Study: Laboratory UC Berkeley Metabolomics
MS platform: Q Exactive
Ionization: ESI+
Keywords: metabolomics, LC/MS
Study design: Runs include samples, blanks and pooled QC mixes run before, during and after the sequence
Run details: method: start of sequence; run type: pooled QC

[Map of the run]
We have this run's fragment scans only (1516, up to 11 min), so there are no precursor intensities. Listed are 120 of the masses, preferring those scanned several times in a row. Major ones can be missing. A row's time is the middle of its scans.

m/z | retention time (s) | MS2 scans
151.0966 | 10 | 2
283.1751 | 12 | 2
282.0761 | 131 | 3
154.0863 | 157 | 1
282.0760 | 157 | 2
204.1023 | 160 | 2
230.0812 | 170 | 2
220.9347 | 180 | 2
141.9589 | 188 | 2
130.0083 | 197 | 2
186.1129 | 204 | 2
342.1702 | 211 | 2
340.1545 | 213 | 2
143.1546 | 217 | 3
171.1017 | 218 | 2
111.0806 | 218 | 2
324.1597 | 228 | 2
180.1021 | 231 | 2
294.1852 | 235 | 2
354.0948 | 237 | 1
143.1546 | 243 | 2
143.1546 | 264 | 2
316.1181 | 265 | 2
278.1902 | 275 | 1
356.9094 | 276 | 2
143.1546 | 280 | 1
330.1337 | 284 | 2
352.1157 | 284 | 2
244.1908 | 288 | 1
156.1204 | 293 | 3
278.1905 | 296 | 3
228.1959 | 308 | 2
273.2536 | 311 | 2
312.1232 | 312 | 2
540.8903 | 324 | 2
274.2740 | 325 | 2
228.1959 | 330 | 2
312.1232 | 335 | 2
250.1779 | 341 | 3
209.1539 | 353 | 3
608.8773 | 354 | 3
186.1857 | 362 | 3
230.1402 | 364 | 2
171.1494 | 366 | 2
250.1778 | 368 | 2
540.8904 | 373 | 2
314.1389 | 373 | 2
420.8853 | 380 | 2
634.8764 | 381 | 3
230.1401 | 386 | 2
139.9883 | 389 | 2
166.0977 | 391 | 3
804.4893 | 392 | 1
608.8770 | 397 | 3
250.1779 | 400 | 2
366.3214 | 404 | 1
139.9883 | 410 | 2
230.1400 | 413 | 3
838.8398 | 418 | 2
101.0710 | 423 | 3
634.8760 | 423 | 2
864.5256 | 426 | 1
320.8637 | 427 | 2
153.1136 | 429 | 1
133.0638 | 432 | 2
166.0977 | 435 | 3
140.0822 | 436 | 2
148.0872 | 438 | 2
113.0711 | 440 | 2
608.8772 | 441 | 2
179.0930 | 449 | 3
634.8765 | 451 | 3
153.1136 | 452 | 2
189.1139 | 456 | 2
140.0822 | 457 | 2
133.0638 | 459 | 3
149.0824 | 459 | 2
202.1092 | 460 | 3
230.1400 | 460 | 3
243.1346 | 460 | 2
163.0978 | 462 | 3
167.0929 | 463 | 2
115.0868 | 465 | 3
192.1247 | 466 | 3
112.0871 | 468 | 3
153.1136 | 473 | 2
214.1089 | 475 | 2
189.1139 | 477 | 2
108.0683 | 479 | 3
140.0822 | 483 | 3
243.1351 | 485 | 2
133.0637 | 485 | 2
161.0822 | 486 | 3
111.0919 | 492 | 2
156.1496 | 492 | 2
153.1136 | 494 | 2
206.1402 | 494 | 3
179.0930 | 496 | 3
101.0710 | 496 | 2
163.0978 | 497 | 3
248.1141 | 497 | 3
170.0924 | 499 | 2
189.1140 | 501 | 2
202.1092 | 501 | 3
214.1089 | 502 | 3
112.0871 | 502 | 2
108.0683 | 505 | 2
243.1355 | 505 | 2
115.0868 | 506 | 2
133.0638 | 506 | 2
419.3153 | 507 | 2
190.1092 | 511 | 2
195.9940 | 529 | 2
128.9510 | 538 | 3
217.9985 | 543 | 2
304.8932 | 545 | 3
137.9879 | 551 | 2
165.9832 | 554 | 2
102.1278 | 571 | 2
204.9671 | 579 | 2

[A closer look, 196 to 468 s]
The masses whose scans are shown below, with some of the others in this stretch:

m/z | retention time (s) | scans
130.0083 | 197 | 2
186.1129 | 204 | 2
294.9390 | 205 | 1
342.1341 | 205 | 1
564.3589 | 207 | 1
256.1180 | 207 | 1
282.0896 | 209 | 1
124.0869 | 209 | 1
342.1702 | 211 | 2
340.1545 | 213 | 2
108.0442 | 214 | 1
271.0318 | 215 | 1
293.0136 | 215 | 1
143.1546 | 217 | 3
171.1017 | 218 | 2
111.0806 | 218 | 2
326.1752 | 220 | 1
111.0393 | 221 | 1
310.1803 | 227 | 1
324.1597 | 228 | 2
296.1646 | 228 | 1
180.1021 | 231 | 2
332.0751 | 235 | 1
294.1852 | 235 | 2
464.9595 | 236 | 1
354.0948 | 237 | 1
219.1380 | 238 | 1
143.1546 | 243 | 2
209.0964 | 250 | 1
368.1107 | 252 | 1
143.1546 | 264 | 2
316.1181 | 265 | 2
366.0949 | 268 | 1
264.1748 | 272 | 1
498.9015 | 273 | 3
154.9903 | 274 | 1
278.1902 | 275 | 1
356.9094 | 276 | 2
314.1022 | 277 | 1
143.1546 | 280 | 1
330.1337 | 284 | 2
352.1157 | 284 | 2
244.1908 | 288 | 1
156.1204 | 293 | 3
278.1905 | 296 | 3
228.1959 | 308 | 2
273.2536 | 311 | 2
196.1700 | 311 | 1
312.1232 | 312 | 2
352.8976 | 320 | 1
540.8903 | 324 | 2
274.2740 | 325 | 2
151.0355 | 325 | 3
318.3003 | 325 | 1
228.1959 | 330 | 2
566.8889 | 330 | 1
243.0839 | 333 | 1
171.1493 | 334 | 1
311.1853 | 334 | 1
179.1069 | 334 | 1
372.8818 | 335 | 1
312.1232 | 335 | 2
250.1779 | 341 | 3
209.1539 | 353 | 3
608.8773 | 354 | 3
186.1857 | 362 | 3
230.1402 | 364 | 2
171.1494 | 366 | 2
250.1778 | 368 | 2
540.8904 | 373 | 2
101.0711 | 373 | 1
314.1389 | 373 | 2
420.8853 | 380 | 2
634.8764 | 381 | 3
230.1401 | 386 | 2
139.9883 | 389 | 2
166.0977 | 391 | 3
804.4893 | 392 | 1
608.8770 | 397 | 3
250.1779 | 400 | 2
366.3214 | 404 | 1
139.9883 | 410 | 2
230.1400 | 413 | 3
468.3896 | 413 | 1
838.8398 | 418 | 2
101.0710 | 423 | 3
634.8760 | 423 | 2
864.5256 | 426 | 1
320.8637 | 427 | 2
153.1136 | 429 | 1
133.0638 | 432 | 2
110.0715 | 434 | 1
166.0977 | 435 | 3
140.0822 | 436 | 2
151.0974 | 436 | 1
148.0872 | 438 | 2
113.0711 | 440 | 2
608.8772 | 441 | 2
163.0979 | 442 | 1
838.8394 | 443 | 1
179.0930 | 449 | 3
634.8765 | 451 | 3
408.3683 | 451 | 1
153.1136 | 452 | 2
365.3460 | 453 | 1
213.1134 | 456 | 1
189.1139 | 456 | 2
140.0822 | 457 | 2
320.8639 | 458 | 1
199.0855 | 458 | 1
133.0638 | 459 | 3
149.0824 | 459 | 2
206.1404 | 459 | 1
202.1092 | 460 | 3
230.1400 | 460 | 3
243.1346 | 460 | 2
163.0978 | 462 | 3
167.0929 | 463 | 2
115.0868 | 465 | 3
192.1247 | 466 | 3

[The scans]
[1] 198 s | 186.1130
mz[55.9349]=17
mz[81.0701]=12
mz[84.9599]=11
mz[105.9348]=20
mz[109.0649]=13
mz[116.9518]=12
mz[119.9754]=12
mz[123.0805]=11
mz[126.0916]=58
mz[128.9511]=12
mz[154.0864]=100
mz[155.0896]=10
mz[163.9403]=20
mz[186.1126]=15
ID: Tentative composition C9H16NO3+. This ion alone may not settle the call.
Peak formulas, by exact mass:
- 81.0701 C6H9+
- 109.0649 C7H9O+ loss of C2H7NO2
- 123.0805 C8H11O+ loss of CH5NO2
- 154.0864 C8H12NO2+ loss of CH4O
- 186.1126 precursor

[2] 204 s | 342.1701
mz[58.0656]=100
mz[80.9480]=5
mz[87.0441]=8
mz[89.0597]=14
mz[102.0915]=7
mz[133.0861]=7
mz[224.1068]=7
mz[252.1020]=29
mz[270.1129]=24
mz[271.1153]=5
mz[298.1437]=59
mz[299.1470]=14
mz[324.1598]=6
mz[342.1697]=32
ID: Ion formula C20H24NO4+; adduct and structure open.
Peak formulas, by exact mass:
- 58.0656 C3H8N+
- 87.0441 C4H7O2+
- 102.0915 C5H12NO+
- 224.1068 C15H14NO+
- 252.1020 C16H14NO2+ loss of C4H10O2
- 270.1129 C16H16NO3+ loss of C4H8O
- 298.1437 C18H20NO3+ loss of C2H4O
- 324.1598 C20H22NO3+ loss of H2O
- 342.1697 precursor

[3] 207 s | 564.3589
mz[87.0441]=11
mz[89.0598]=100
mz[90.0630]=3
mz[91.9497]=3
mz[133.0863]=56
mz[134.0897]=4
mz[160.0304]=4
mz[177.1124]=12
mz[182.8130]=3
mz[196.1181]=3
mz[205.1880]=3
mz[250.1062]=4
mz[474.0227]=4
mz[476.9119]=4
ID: Formula C24H50O13, ion [M+NH4]+. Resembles dodecaethylene glycol (C(O)COCCOCCOCCOCCOCCOCCOCCOCCOCCOCCOCCO) but not peak for peak; possibly an isomer. Class: Organooxygen compounds.
Peak formulas, by exact mass:
- 87.0441 C4H7O2+
- 89.0598 C4H9O2+
- 133.0863 C6H13O3+
- 177.1124 C8H17O4+

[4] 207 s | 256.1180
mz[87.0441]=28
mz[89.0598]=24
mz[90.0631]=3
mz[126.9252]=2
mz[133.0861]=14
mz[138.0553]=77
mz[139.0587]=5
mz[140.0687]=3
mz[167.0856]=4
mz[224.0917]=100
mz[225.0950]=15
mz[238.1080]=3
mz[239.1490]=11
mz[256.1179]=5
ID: C12H18NO5+; most likely C12H17NO5 as [M+H]+. No structure assigned.
Peak formulas, by exact mass:
- 87.0441 C4H7O2+
- 89.0598 C4H9O2+
- 133.0861 C6H13O3+
- 138.0553 C7H8NO2+
- 224.0917 C11H14NO4+ loss of CH4O
- 256.1179 precursor

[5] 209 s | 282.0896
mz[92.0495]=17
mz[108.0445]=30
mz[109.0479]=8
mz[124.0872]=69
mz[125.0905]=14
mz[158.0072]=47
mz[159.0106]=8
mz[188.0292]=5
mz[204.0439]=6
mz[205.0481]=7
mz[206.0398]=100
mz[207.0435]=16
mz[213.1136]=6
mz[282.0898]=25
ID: Fragments with one fitting formula: 124.0872 C6H10N3+, 108.0445 C6H6NO+, 92.0495 C6H6N+.

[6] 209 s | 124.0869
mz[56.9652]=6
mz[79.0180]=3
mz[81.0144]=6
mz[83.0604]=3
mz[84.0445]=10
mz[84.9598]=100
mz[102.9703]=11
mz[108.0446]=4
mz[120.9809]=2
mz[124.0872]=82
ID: Tentative composition C6H10N3+. The call may need more than this one scan. Some main peaks are unassigned, so the spectrum may be mixed.

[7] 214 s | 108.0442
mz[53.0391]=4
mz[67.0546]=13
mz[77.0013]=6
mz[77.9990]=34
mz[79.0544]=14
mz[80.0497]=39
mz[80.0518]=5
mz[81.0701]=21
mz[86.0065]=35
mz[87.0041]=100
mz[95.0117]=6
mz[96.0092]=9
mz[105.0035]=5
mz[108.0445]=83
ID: Tentative composition C6H6NO+. May be an in-source fragment. Some main peaks are unassigned, so the spectrum may be mixed.

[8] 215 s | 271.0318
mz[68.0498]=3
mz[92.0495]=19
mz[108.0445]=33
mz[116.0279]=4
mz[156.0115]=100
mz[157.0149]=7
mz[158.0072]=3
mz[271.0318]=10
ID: Putatively sulfamethizole (C9H10N4O2S2, [M+H]+): Cc1nnc(NS(=O)(=O)c2ccc(N)cc2)s1.
Peak formulas, by exact mass:
- 92.0495 C6H6N+ (piece *c1ccc(N)cc1)
- 108.0445 C6H6NO+
- 116.0279 C3H6N3S+
- 156.0115 C6H6NO2S+ (piece *S(=O)(=O)c1ccc(N)cc1)
- 271.0318 precursor

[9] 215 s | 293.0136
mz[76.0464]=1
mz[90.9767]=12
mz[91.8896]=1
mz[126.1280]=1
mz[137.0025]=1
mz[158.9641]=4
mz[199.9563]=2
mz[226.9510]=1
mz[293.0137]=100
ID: Elutes with scan 8, and together they fit one molecule, C9H10N4O2S2, as [M+H]+ there and [M+Na]+ here. So this ion is probably C9H10N4NaO2S2+.

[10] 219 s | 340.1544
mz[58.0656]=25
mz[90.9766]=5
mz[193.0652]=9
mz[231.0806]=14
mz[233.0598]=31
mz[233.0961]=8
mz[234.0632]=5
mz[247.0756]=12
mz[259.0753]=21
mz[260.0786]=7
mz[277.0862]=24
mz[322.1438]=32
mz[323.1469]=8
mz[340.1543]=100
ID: C20H22NO4+; most likely C20H21NO4 as [M+H]+. No structure assigned.
Peak formulas, by exact mass:
- 58.0656 C3H8N+
- 193.0652 C14H9O+
- 231.0806 C17H11O+
- 233.0961 C17H13O+
- 247.0756 C17H11O2+
- 259.0753 C18H11O2+
- 277.0862 C18H13O3+
- 322.1438 C20H20NO3+ loss of H2O
- 340.1543 precursor

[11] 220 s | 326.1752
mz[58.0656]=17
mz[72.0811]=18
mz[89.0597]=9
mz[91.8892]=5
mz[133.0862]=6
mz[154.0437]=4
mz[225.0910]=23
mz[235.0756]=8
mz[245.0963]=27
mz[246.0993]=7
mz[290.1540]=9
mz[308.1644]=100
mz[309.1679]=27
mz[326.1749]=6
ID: C20H24NO3+; most likely C20H23NO3 as [M+H]+. No structure assigned.
Peak formulas, by exact mass:
- 58.0656 C3H8N+
- 72.0811 C4H10N+
- 225.0910 C15H13O2+
- 245.0963 C18H13O+
- 290.1540 C20H20NO+ loss of 2 H2O
- 308.1644 C20H22NO2+ loss of H2O
- 326.1749 precursor

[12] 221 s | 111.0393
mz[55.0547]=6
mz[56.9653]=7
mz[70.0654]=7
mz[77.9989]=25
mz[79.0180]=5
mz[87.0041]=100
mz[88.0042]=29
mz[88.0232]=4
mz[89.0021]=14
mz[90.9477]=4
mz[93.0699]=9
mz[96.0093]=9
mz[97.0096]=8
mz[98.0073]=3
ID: Unassigned.

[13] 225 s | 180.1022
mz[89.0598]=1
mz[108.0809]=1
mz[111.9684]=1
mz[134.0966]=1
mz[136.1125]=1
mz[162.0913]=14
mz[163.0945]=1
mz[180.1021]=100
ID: C10H14NO2+; most likely C10H13NO2 as [M+H]+. No structure assigned.
Peak formulas, by exact mass:
- 108.0809 C7H10N+ loss of C3H4O2
- 134.0966 C9H12N+ loss of CH2O2
- 136.1125 C9H14N+ loss of CO2
- 162.0913 C10H12NO+ loss of H2O
- 180.1021 precursor

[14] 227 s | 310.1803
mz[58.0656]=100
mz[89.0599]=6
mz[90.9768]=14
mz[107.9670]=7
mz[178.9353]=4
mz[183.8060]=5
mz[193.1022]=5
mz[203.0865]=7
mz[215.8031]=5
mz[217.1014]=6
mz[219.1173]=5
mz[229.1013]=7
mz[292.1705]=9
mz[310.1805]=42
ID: Ion formula C20H24NO2+; adduct and structure open.
Peak formulas, by exact mass:
- 58.0656 C3H8N+
- 193.1022 C15H13+
- 217.1014 C17H13+
- 219.1173 C17H15+ loss of C3H9NO2
- 229.1013 C18H13+
- 292.1705 C20H22NO+ loss of H2O
- 310.1805 precursor

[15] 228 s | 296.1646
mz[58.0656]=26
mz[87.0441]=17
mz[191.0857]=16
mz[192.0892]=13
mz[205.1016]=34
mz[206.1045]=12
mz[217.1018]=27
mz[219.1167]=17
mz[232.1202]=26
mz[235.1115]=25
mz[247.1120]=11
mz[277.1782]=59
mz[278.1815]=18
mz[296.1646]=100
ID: Mass differences fit C3H9NO2 to 205.1016. Fragments with one fitting formula: 87.0441 C4H7O2+, 58.0656 C3H8N+.

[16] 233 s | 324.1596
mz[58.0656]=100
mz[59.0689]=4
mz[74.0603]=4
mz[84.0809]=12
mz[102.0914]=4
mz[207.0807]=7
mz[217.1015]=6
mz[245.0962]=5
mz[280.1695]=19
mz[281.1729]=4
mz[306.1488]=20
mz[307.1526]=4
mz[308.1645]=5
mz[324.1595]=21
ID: C20H22NO3+; most likely C20H21NO3 as [M+H]+. No structure assigned.
Possible structures for C20H21NO3 [M+H]+ (probability):
- CN(C)CCC=C1c2ccccc2COc2ccc(C(=O)O)cc21 40%
- other 60%
Peak formulas, by exact mass:
- 58.0656 C3H8N+
- 74.0603 C3H8NO+
- 84.0809 C5H10N+
- 207.0807 C15H11O+
- 217.1015 C17H13+
- 245.0962 C18H13O+
- 280.1695 C19H22NO+ loss of CO2
- 306.1488 C20H20NO2+ loss of H2O
- 324.1595 precursor

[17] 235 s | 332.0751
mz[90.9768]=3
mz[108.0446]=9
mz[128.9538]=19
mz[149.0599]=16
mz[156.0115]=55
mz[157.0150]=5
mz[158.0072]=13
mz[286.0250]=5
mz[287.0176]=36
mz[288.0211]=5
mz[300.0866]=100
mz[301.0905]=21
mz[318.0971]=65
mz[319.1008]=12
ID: Mass differences fit C2H7N to 287.0176. Fragments with one fitting formula: 108.0446 C6H6NO+.

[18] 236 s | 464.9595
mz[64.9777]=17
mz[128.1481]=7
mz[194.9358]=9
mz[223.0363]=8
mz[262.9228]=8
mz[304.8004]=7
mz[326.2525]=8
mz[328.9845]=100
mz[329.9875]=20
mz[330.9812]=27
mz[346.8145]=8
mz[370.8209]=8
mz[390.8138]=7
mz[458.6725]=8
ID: Reads as inorganic or metal-containing ion.

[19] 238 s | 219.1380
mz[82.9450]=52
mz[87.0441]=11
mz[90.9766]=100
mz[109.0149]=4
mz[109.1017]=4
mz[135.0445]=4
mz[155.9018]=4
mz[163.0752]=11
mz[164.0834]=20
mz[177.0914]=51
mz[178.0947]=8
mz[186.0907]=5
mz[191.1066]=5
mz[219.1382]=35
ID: C14H19O2+; most likely C14H18O2 as [M+H]+. No structure assigned. Some main peaks are unassigned, so the spectrum may be mixed.

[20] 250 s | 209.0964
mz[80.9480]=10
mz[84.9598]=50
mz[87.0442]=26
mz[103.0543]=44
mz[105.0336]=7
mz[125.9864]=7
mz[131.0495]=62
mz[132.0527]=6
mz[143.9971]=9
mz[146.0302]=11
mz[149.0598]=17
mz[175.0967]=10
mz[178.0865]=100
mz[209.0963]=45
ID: C15H13O+; most likely C15H12O as [M+H]+. No structure assigned. Some main peaks are unassigned, so the spectrum may be mixed.

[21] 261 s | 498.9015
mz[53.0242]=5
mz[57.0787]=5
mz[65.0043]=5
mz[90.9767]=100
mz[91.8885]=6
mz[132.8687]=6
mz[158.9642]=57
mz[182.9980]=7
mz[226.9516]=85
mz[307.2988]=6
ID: Reads as salt cluster ion.

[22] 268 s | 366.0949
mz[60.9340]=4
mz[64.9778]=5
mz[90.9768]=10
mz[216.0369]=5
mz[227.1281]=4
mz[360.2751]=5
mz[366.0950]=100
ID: Ion formula C18H17NNaO6+; adduct and structure open. This ion alone may not settle the call.

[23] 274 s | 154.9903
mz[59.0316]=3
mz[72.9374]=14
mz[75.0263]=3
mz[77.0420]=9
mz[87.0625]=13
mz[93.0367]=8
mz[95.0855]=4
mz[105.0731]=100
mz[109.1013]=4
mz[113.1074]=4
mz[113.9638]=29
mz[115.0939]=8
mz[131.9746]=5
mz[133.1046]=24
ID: Probably not a sample metabolite as such: iron adduct ion, FeC4H7N2O+.

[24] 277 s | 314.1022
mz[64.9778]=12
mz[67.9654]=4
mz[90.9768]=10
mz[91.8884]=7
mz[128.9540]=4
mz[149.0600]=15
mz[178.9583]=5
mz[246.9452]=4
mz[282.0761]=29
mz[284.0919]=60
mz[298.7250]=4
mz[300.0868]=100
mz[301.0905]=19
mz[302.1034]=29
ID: Mass differences fit CH2O to 284.0919, CH4O to 282.0761. Tentative formulas, best first: C17H16NO5+ 0.92. If right, neutral C17H15NO5, [M+H]+. If C17H16NO5+: peaks explained: 300.0868 C16H14NO5+, 284.0919 C16H14NO4+, 282.0761 C16H12NO4+, 149.0600 C9H9O2+.

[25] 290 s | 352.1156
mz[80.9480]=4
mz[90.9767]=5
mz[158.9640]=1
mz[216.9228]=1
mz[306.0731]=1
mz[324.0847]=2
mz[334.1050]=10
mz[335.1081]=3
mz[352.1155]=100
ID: Ion formula C18H19NNaO5+; adduct and structure open. This ion alone may not settle the call.

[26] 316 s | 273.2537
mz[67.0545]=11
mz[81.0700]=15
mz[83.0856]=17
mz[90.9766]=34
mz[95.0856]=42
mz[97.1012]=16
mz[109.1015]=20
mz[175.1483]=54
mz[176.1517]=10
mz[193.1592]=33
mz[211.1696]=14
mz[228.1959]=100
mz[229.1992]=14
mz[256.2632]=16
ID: Tentative composition C15H33N2O2+. The call may need more than this one scan.
Peak formulas, by exact mass:
- 67.0545 C5H7+
- 81.0700 C6H9+
- 83.0856 C6H11+
- 95.0856 C7H11+
- 97.1012 C7H13+
- 109.1015 C8H13+
- 228.1959 C13H26NO2+ loss of C2H7N

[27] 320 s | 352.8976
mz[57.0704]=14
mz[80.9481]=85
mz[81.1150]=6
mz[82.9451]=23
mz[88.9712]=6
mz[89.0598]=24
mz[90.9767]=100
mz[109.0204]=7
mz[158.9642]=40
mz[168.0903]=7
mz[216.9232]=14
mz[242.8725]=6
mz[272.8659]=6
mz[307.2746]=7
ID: Reads as inorganic or metal-containing ion.

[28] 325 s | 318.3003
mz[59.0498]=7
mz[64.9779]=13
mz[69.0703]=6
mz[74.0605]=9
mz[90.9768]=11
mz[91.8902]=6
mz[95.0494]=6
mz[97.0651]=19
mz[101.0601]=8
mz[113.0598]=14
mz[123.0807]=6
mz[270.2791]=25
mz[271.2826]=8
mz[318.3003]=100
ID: Tentative composition C18H40NO3+.
Peak formulas, by exact mass:
- 59.0498 C3H7O+
- 69.0703 C5H9+
- 74.0605 C3H8NO+
- 95.0494 C6H7O+
- 97.0651 C6H9O+
- 101.0601 C5H9O2+
- 113.0598 C6H9O2+
- 123.0807 C8H11O+
- 270.2791 C17H36NO+ loss of CH4O2
- 318.3003 precursor

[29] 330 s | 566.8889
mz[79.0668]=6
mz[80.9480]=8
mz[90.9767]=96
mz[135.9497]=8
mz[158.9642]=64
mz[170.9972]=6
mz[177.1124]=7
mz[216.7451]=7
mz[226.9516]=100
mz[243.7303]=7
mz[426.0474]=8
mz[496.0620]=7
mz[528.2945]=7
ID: Reads as salt cluster ion.

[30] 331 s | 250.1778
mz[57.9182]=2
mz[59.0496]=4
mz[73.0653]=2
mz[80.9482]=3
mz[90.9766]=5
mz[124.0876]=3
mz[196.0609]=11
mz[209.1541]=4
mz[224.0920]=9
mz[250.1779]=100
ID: Ion formula C13H25NNaO2+; adduct and structure open. This ion alone may not settle the call.

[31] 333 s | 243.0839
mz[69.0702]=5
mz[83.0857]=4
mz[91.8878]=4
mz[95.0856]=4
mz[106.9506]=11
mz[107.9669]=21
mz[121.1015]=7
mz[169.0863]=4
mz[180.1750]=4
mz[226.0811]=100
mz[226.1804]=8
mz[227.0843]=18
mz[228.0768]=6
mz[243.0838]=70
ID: Tentative formulas, best first: C15H15OS+ 0.84.

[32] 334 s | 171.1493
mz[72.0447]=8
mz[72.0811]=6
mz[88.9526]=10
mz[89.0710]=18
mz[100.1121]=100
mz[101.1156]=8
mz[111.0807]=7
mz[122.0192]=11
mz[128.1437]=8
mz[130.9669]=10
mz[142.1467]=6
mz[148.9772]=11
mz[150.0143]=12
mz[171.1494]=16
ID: C9H19N2O+; most likely C9H18N2O as [M+H]+. No structure assigned.
Peak formulas, by exact mass:
- 72.0447 C3H6NO+ loss of C6H13N
- 72.0811 C4H10N+ loss of C5H9NO
- 89.0710 C3H9N2O+ loss of C6H10
- 100.1121 C6H14N+ loss of C3H5NO
- 111.0807 C7H11O+ loss of C2H8N2
- 128.1437 C8H18N+ loss of HNCO
- 171.1494 precursor

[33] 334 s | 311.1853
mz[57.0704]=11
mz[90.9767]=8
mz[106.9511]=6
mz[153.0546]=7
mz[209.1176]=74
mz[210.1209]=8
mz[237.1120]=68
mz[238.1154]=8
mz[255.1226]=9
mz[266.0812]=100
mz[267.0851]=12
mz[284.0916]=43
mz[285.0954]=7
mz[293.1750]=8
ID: Tentative composition C17H27O5+. A better scan would help confirm this. Some main peaks are unassigned, so the spectrum may be mixed.

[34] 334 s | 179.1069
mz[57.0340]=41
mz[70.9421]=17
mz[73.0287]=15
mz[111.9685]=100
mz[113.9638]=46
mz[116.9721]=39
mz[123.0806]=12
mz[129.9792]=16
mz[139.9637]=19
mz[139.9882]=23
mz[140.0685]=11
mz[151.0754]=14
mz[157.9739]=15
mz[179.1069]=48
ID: Ion formula C11H15O2+; adduct and structure open. A better scan would help confirm this. Some main peaks are unassigned, so the spectrum may be mixed.

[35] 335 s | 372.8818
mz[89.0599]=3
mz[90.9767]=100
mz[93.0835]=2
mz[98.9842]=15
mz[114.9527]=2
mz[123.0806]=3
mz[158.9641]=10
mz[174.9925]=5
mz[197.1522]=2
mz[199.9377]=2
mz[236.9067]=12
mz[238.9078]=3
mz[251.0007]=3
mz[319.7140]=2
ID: Reads as inorganic or metal-containing ion.

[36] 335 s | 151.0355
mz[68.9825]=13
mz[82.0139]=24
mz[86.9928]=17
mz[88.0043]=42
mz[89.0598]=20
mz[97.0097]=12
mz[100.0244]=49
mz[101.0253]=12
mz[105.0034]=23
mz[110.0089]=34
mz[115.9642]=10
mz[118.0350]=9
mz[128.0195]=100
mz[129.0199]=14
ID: Probably not a sample metabolite as such: magnesium adduct ion, MgC5H7N2O2+. A better scan would help confirm this.

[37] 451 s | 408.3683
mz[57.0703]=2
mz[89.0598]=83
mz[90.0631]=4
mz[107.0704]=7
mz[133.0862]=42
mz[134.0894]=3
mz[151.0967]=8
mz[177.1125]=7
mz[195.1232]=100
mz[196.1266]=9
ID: [M+NH4]+ of C22H46O5; a weak lead is 2-[2-[2-(2-tetradecoxyethoxy)ethoxy]ethoxy]ethanol, CCCCCCCCCCCCCCOCCOCCOCCOCCO or something close to it. Likely class: Organooxygen compounds.
Peak formulas, by exact mass:
- 107.0704 C4H11O3+
- 151.0967 C6H15O4+
- 195.1232 C8H19O5+

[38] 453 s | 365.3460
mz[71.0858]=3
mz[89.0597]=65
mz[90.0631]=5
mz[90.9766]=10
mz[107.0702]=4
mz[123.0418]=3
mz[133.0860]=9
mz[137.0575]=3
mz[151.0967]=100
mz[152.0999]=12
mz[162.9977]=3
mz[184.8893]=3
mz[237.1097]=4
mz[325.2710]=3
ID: Fragments with one fitting formula: 151.0967 C6H15O4+, 133.0860 C6H13O3+, 89.0597 C4H9O2+.

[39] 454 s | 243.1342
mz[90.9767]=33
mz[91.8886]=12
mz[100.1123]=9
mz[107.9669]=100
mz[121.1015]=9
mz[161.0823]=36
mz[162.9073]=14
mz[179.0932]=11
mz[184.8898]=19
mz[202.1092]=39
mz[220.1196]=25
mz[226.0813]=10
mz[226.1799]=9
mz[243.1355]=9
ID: Fragments with one fitting formula: 161.0823 C8H9N4+, 121.1015 C9H13+, 100.1123 C6H14N+.

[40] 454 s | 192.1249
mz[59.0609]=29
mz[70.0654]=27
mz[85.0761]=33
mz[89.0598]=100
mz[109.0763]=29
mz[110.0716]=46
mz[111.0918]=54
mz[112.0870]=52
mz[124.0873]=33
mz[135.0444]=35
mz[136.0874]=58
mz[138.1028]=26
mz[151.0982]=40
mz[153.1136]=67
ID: Tentative composition C9H14N5+. A better scan would help confirm this.
Peak formulas, by exact mass:
- 59.0609 C2H7N2+
- 70.0654 C4H8N+
- 85.0761 C4H9N2+
- 109.0763 C6H9N2+ loss of C3H5N3
- 110.0716 C5H8N3+ loss of C4H6N2
- 111.0918 C6H11N2+ loss of C3H3N3
- 112.0870 C5H10N3+ loss of C4H4N2
- 124.0873 C6H10N3+ loss of C3H4N2
- 136.0874 C7H10N3+ loss of C2H4N2
- 138.1028 C7H12N3+ loss of C2H2N2
- 151.0982 C7H11N4+ loss of C2H3N
- 153.1136 C7H13N4+ loss of C2HN

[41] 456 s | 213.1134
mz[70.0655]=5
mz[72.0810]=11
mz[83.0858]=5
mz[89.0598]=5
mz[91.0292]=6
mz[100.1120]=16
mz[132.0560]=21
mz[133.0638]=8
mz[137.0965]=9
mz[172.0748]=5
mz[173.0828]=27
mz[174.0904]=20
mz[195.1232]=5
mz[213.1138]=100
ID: Tentative composition C12H13N4+.
Peak formulas, by exact mass:
- 70.0655 C4H8N+
- 91.0292 C5H3N2+
- 132.0560 C7H6N3+ loss of C5H7N
- 133.0638 C7H7N3+•
- 172.0748 C9H8N4+•
- 173.0828 C9H9N4+ loss of C3H4
- 174.0904 C9H10N4+•
- 213.1138 precursor

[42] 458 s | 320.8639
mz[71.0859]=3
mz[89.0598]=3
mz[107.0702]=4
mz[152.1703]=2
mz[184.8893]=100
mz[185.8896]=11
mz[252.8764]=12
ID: Reads as inorganic or metal-containing ion.

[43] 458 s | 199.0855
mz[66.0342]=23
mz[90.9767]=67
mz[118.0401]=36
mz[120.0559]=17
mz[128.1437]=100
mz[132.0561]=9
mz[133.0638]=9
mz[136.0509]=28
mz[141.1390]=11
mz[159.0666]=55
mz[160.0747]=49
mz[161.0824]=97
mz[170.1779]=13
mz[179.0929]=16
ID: Fragments with one fitting formula: 159.0666 C8H7N4+, 132.0561 C7H6N3+, 66.0342 C4H4N+.

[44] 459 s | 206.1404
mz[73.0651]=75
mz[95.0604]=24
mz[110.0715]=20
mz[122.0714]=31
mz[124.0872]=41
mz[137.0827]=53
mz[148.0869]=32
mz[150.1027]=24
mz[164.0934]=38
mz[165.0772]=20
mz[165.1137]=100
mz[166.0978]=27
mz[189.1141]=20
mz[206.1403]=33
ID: Tentative composition C10H16N5+.
Peak formulas, by exact mass:
- 95.0604 C5H7N2+
- 110.0715 C5H8N3+ loss of C5H8N2
- 122.0714 C6H8N3+ loss of C4H8N2
- 124.0872 C6H10N3+ loss of C4H6N2
- 137.0827 C6H9N4+ loss of C4H7N
- 148.0869 C8H10N3+ loss of C2H6N2
- 150.1027 C8H12N3+ loss of C2H4N2
- 164.0934 C7H10N5+ loss of C3H6
- 165.1137 C8H13N4+ loss of C2H3N
- 189.1141 C10H13N4+ loss of NH3
- 206.1403 precursor

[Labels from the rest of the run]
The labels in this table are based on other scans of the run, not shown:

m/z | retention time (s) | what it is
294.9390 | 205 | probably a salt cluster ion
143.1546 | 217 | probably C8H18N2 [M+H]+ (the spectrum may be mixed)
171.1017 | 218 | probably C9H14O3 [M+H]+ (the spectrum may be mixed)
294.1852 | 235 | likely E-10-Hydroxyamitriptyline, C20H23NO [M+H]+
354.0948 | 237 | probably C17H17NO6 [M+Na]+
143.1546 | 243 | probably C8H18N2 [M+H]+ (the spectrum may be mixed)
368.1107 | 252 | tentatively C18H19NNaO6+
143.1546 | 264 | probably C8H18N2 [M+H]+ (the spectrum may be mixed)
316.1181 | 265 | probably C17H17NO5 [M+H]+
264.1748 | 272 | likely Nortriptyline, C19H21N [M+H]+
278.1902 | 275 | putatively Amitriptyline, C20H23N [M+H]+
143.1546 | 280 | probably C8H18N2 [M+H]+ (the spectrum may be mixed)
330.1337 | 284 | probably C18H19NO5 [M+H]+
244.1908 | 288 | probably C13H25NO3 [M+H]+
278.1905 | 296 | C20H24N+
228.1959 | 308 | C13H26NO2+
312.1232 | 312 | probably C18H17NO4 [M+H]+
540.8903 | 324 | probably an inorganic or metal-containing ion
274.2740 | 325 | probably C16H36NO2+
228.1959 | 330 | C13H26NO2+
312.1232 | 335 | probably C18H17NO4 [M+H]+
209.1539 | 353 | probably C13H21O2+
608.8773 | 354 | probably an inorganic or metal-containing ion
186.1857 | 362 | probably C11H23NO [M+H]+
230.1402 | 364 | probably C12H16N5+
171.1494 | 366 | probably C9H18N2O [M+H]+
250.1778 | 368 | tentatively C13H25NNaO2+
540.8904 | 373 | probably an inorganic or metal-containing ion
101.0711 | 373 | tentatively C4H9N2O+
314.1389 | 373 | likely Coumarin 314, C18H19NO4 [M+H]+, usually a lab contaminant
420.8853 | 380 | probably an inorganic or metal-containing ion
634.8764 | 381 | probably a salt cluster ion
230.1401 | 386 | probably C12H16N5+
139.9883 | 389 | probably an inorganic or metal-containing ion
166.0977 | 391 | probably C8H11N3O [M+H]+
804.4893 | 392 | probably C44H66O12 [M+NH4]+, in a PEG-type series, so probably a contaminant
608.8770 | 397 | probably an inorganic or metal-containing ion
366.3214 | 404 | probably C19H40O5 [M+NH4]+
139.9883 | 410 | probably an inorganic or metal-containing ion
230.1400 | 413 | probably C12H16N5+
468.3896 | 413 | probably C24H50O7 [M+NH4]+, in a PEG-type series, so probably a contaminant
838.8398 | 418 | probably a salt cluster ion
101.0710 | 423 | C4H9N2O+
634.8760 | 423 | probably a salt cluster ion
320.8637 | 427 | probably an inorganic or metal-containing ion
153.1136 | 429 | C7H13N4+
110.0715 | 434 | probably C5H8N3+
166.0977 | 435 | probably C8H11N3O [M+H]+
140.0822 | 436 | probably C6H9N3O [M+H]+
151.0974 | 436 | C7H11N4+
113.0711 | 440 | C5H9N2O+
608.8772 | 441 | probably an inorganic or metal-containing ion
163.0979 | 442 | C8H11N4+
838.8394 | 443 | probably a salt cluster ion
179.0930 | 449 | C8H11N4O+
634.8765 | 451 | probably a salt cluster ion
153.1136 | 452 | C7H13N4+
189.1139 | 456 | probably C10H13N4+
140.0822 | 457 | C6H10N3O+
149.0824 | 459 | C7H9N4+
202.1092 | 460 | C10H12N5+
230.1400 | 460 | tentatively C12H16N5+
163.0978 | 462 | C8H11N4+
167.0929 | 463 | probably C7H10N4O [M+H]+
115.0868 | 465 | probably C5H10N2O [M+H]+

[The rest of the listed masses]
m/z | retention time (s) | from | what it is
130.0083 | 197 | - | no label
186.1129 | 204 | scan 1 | tentatively C9H16NO3+
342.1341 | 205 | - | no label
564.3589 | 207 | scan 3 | tentatively dodecaethylene glycol or an isomer, C24H50O13 [M+NH4]+, usually a lab contaminant
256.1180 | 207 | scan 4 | probably C12H17NO5 [M+H]+
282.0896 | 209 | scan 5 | no label
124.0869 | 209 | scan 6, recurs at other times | tentatively C6H10N3+ (the spectrum may be mixed) (perhaps background, or a peak's tail)
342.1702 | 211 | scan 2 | C20H24NO4+
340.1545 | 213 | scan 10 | probably C20H21NO4 [M+H]+
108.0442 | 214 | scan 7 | tentatively C6H6NO+ (the spectrum may be mixed)
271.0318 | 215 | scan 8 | putatively sulfamethizole, C9H10N4O2S2 [M+H]+, often an added standard
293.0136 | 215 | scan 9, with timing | probably [M+Na]+ of the molecule that gives 271.0318 (putatively sulfamethizole), often an added standard
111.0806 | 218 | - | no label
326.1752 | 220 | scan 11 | probably C20H23NO3 [M+H]+
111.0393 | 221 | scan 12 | no label
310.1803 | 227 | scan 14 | C20H24NO2+
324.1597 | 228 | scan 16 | probably C20H21NO3 [M+H]+
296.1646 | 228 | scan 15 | no label
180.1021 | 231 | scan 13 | probably C10H13NO2 [M+H]+
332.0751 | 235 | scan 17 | no label
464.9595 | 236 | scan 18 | probably an inorganic or metal-containing ion
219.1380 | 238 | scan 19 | probably C14H18O2 [M+H]+ (the spectrum may be mixed)
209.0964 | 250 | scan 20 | probably C15H12O [M+H]+ (the spectrum may be mixed)
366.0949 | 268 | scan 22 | probably C18H17NNaO6+
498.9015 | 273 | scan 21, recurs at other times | probably a salt cluster ion (perhaps background, or a peak's tail)
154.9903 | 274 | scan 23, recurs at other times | probably an iron adduct ion (perhaps background, or a peak's tail)
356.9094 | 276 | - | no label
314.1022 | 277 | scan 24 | no label
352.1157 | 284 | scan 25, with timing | probably [M+Na]+ of the molecule that gives 330.1337 (C18H19NO5)
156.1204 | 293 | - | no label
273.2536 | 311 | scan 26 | tentatively C15H33N2O2+
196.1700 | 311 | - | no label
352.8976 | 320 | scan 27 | probably an inorganic or metal-containing ion
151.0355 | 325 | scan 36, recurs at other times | probably a magnesium adduct ion (perhaps background, or a peak's tail)
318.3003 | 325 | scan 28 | tentatively C18H40NO3+
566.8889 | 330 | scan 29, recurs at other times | probably a salt cluster ion (perhaps background, or a peak's tail)
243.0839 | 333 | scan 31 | no label
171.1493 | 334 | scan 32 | probably C9H18N2O [M+H]+
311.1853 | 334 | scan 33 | tentatively C17H27O5+ (the spectrum may be mixed)
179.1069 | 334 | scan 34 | probably C11H15O2+ (the spectrum may be mixed)
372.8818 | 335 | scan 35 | probably an inorganic or metal-containing ion
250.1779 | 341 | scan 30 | probably C13H25NNaO2+
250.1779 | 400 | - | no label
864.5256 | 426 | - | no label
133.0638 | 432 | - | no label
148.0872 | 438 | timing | probably [M+H-H2O]+ of the molecule that gives 166.0977 (C8H11N3O)
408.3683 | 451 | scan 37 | tentatively 2-[2-[2-(2-tetradecoxyethoxy)ethoxy]ethoxy]ethanol or an isomer, C22H46O5 [M+NH4]+, usually a lab contaminant
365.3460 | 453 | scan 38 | no label
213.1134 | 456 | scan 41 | tentatively C12H13N4+
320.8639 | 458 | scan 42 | probably an inorganic or metal-containing ion
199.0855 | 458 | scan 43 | no label
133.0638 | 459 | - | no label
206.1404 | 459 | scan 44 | tentatively C10H16N5+
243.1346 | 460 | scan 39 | no label
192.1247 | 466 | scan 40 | tentatively C9H14N5+

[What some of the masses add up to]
- At 215 s, 2 masses probably come from one molecule, putatively sulfamethizole (C9H10N4O2S2), often an added standard: 271.0318 [M+H]+ and 293.0136 [M+Na]+.
- At 284 s, 2 masses probably come from one molecule, C18H19NO5: 330.1337 [M+H]+ and 352.1157 [M+Na]+.
- At 435 s, 2 masses probably come from one molecule, C8H11N3O: 166.0977 [M+H]+ and 148.0872 [M+H-H2O]+.